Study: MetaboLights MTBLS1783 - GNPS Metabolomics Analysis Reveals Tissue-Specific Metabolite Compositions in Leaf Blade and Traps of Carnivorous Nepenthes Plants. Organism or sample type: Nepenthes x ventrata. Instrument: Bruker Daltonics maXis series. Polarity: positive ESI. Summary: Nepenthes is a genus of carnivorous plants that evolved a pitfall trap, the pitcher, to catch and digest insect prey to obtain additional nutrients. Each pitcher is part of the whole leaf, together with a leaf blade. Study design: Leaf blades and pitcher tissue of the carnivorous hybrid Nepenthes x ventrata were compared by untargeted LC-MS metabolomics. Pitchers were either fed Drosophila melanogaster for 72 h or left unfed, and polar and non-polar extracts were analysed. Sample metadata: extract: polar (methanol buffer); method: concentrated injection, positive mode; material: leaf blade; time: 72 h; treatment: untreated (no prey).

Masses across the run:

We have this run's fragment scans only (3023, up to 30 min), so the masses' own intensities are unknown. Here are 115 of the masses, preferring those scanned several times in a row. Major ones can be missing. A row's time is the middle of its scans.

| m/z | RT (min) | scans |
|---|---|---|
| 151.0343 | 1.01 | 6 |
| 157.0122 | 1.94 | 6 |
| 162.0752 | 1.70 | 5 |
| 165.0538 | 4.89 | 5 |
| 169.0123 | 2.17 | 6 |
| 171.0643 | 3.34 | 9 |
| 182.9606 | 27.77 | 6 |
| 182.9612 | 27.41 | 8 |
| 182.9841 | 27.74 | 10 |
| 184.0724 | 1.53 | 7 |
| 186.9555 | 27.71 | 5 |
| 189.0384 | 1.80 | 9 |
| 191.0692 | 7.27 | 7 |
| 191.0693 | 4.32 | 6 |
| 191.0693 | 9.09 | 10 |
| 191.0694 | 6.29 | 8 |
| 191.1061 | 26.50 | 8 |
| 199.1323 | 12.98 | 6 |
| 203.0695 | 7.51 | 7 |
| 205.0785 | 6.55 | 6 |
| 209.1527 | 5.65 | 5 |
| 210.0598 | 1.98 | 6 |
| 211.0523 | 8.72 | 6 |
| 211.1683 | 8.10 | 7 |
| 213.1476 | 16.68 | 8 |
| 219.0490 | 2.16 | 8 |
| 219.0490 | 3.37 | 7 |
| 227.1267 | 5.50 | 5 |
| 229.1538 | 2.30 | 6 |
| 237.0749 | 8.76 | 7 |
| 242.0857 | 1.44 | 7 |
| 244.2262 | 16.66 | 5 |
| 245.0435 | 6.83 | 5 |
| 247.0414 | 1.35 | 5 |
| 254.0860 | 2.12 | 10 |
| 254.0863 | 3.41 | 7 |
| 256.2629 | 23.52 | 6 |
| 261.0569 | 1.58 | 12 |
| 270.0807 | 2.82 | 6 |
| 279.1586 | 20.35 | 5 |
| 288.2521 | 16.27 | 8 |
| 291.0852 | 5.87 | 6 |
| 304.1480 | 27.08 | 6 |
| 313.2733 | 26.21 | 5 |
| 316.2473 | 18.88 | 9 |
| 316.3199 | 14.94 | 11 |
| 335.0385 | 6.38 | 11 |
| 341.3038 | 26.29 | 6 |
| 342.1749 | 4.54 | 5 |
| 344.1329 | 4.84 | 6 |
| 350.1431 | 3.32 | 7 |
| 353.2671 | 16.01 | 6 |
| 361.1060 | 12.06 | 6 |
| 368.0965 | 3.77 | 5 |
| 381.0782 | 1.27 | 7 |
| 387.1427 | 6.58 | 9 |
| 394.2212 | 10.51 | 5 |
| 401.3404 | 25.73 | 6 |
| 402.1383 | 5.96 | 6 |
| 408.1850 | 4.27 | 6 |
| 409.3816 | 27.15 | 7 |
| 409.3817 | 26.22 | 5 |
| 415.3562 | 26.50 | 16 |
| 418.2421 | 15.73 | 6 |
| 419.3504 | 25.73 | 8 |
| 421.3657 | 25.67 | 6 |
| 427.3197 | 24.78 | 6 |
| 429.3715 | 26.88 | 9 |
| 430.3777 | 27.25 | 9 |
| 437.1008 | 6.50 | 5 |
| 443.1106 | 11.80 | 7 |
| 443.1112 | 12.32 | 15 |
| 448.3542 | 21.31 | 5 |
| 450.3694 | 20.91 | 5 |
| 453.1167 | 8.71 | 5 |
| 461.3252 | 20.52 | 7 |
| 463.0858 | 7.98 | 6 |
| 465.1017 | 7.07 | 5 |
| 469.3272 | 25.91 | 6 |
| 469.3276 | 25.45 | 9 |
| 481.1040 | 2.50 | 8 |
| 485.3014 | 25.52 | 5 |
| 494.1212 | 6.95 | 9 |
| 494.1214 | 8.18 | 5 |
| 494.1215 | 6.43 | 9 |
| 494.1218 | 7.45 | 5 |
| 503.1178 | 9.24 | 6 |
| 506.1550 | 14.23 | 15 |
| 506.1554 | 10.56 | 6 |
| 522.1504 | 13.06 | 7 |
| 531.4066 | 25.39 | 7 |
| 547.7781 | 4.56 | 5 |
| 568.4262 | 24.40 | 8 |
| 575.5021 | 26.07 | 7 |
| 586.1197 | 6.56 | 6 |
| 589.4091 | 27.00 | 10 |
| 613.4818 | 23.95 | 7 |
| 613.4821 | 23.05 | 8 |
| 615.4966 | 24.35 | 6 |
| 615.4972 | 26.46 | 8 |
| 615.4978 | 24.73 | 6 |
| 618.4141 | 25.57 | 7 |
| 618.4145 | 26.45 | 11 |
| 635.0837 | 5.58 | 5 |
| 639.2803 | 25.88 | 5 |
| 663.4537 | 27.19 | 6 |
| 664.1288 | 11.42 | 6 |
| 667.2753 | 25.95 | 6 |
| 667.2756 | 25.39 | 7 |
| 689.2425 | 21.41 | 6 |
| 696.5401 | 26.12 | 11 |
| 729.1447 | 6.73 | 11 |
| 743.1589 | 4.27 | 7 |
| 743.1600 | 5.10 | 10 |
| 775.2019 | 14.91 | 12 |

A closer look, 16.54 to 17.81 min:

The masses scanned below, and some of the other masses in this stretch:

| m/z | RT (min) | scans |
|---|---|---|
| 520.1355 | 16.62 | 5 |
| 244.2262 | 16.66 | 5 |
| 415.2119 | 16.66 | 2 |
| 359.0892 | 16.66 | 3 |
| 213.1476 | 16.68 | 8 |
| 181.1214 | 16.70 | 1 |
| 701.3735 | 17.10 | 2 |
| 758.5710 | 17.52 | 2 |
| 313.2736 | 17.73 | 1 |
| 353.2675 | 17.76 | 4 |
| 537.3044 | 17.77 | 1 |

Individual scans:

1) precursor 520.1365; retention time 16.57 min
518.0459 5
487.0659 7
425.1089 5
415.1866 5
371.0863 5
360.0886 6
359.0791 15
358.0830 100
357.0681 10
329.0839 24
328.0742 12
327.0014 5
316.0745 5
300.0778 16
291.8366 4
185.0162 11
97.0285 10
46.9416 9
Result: By mass alone: 97.0285 C5H5O2+. Tentative formulas, best first: C23H26N3O9S+, score 0.12.

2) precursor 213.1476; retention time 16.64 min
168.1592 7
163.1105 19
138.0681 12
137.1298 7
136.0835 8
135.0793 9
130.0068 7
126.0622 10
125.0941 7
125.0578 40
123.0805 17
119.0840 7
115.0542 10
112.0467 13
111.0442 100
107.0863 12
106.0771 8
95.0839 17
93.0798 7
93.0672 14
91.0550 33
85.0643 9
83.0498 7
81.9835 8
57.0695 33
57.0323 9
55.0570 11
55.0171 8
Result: Assigned ions: 163.1105 C11H15O+, 123.0805 C8H11O+, 111.0442 C6H7O2+, 57.0695 C4H9+. The ion is C12H21O3+.
Possible structures for C12H20O3 [M+H]+ (probability): CCC(O)CCCCC1=C(C)C(=O)OC1 (0.10); not listed (0.90)

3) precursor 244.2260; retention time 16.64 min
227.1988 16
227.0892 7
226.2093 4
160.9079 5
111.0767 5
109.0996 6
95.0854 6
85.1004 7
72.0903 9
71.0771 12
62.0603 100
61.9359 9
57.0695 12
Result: Assigned product ions: 95.0854 C7H11+, 85.1004 C6H13+, 62.0603 C2H8NO+, 57.0695 C4H9+. Lipid: NAE 12:0 (C14H29NO2, [M+H]+). Branching and the place of the chain on the backbone are not determined.

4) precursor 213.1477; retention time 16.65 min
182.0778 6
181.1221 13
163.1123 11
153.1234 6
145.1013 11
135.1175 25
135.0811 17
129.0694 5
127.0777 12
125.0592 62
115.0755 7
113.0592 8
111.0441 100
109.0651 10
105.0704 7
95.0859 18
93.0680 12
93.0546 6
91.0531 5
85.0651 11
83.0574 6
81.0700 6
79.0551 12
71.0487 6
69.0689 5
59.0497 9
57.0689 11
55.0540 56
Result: Fragments: 125.0592 C7H9O2+, 111.0441 C6H7O2+, 55.0540 C4H7+. Ion C12H21O3+, likely [M+H]+ of C12H20O3; structure open.

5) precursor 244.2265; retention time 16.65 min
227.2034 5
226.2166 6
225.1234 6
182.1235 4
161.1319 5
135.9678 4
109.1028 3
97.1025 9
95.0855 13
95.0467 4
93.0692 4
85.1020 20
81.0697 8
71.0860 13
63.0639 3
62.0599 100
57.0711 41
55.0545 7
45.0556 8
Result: Fragment formulas: 226.2166 C14H28NO+, 95.0855 C7H11+, 81.0697 C6H9+, 71.0860 C5H11+, 62.0599 C2H8NO+, 55.0545 C4H7+. [M+H]+ of NAE 12:0, C14H29NO2 (rule-based lipid annotation). The spectrum gives chain length, not branching or attachment site.

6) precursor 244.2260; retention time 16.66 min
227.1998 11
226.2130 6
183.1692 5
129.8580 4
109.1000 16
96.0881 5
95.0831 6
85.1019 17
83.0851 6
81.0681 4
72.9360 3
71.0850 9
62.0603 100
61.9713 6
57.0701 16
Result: Peaks explained: 227.1998 C14H27O2+, 109.1000 C8H13+, 85.1019 C6H13+, 71.0850 C5H11+, 62.0603 C2H8NO+, 57.0701 C4H9+. Lipid: NAE 12:0 (C14H29NO2, [M+H]+).

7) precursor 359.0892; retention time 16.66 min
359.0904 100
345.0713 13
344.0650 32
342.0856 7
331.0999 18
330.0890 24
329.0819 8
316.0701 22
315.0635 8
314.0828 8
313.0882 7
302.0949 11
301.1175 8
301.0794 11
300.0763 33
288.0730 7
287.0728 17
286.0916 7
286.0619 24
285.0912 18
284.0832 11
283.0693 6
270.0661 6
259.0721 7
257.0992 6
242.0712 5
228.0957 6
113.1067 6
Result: Tentative composition C22H15O5+. A better scan would help confirm this.

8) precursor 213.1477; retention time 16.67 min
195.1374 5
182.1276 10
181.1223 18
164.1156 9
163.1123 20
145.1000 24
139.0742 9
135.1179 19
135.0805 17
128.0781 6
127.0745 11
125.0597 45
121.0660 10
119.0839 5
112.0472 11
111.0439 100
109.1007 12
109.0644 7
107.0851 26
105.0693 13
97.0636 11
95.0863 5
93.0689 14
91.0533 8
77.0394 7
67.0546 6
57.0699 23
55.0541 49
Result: Assigned ions: 145.1000 C11H13+, 125.0597 C7H9O2+, 111.0439 C6H7O2+, 107.0851 C8H11+, 57.0699 C4H9+, 55.0541 C4H7+. The ion is C12H21O3+.

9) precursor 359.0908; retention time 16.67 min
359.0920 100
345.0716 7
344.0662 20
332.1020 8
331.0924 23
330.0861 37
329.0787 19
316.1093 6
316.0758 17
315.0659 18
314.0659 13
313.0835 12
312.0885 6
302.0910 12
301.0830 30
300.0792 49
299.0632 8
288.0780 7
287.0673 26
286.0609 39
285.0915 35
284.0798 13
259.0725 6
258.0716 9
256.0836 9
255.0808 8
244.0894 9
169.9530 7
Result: Mass differences fit C2H2O3 to 285.0915. Tentative composition C22H15O5+. A better scan would help confirm this.

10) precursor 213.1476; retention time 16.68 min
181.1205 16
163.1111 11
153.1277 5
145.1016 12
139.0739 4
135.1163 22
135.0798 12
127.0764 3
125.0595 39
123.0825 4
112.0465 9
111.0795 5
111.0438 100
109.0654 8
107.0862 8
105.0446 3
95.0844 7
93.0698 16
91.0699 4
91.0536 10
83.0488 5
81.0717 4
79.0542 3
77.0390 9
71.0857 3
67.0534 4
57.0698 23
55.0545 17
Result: Fragments: 125.0595 C7H9O2+, 111.0438 C6H7O2+, 57.0698 C4H9+. The ion is C12H21O3+.

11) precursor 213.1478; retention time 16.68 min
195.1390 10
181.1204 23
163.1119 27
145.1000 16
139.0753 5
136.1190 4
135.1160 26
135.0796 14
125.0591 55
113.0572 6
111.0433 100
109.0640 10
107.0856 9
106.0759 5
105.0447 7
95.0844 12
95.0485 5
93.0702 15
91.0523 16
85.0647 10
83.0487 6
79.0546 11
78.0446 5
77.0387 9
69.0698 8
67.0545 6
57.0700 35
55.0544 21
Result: Fragments: 125.0591 C7H9O2+, 111.0433 C6H7O2+. The ion is C12H21O3+.

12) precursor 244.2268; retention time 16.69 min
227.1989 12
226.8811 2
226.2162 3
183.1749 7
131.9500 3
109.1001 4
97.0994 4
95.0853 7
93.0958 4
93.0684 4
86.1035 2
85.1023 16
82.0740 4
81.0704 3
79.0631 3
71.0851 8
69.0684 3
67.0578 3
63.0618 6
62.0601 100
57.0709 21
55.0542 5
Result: Putatively N-lauroylethanolamine (C14H29NO2, [M+H]+): CCCCCCCCCCCC(=O)NCCO The spectrum does not place double bonds or branches.

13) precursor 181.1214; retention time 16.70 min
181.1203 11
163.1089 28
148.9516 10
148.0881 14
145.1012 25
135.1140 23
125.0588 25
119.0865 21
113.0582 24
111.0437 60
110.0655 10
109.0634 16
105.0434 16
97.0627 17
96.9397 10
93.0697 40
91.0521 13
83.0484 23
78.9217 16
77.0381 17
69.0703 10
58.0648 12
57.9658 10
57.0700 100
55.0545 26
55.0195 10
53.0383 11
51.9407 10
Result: The ion is C11H17O2+.

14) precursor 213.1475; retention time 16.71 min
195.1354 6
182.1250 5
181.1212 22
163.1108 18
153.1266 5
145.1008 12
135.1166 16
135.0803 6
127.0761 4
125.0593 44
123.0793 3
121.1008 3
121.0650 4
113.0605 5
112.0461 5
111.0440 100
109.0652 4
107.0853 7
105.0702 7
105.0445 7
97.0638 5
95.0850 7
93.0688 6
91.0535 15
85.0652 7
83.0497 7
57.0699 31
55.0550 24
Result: Peaks explained: 125.0593 C7H9O2+, 111.0440 C6H7O2+, 57.0699 C4H9+, 55.0550 C4H7+. The ion is C12H21O3+.

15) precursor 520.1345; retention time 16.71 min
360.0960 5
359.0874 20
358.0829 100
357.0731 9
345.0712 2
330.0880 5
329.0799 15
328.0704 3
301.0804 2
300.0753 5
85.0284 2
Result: Mass differences fit C6H10O5 to 358.0829. Tentative formulas, best first: C29H23NNaO7+, score 0.34.

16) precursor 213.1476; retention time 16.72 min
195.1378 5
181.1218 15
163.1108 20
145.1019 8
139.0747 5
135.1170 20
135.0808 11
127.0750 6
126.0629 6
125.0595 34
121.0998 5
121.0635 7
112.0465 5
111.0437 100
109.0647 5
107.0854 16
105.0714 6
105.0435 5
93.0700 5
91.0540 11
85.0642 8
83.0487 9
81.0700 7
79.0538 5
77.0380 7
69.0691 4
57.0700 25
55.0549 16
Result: Fragments: 125.0595 C7H9O2+, 111.0437 C6H7O2+, 57.0700 C4H9+. The ion is C12H21O3+.

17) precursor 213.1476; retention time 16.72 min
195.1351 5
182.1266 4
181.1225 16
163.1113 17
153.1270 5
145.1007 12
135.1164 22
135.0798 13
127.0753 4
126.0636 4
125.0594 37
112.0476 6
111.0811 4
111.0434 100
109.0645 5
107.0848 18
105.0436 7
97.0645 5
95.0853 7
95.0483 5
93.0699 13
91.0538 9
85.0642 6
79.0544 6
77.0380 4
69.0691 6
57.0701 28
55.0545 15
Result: Peaks explained: 135.1164 C10H15+, 125.0594 C7H9O2+, 111.0434 C6H7O2+, 57.0701 C4H9+. The ion is C12H21O3+.

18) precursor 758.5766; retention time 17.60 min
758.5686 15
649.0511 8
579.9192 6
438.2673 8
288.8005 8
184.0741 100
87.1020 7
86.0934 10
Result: Tentative composition C41H81N3O7P+.

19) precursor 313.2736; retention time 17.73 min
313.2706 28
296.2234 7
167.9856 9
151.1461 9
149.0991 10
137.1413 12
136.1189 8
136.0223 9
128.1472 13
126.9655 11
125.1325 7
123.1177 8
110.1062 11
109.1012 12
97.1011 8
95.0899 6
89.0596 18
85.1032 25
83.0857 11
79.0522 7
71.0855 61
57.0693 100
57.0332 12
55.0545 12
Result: Assigned product ions: 71.0855 C5H11+, 57.0693 C4H9+, 57.0332 C3H5O+. The ion is C19H37O3+.

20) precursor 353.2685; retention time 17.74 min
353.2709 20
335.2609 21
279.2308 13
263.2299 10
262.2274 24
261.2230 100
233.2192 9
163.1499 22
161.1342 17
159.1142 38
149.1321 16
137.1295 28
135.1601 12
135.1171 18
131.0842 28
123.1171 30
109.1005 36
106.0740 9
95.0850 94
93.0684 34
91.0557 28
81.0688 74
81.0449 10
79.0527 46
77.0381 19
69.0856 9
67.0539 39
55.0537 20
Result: The ion is C21H37O4+.

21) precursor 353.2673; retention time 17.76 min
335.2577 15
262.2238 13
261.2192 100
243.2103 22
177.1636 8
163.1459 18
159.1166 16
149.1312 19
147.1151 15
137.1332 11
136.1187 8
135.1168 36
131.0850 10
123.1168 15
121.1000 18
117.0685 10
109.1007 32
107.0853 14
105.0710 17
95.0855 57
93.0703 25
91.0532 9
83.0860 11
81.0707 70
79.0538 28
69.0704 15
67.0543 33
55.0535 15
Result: Mass differences fit H2O to 335.2577. Fragment formulas: 135.1168 C10H15+, 95.0855 C7H11+, 67.0543 C5H7+. The ion is C21H37O4+. Class: Fatty Acyls.

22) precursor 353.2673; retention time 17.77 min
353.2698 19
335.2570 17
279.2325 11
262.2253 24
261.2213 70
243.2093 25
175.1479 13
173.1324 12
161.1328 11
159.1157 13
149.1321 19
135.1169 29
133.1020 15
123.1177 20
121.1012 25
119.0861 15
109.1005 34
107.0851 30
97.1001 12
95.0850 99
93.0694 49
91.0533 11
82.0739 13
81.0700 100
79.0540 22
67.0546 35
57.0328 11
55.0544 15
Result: Peaks explained: 261.2213 C18H29O+, 95.0850 C7H11+, 93.0694 C7H9+, 81.0700 C6H9+. Lipid MG 18:3 (C21H36O4, [M+H]+); chains and positions are not fixed.

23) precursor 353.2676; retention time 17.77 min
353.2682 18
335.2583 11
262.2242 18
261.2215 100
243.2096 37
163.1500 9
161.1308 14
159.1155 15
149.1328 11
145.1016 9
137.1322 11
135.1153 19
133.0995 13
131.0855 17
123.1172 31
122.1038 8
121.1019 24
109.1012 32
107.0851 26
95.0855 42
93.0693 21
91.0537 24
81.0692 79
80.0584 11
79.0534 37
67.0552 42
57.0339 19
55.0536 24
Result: Assigned ions: 261.2215 C18H29O+, 95.0855 C7H11+, 81.0692 C6H9+. Lipid MG 18:3 (C21H36O4, [M+H]+); chains and positions are not fixed.

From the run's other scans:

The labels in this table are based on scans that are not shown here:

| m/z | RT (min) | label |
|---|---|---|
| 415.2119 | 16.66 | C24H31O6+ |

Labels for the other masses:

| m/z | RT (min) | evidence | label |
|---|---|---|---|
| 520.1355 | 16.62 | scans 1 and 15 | unassigned |
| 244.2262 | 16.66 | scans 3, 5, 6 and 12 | NAE 12:0, C14H29NO2 [M+H]+ |
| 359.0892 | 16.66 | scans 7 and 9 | tentatively C22H15O5+ |
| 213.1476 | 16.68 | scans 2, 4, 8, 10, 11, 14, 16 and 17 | probably C12H20O3 [M+H]+ |
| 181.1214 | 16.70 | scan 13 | C11H17O2+ |
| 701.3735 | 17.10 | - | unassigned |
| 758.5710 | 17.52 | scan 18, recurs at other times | tentatively C41H81N3O7P+ (perhaps background, or a peak's tail) |
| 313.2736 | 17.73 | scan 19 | C19H37O3+ |
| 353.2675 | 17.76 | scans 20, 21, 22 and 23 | MG 18:3, C21H36O4 [M+H]+ |
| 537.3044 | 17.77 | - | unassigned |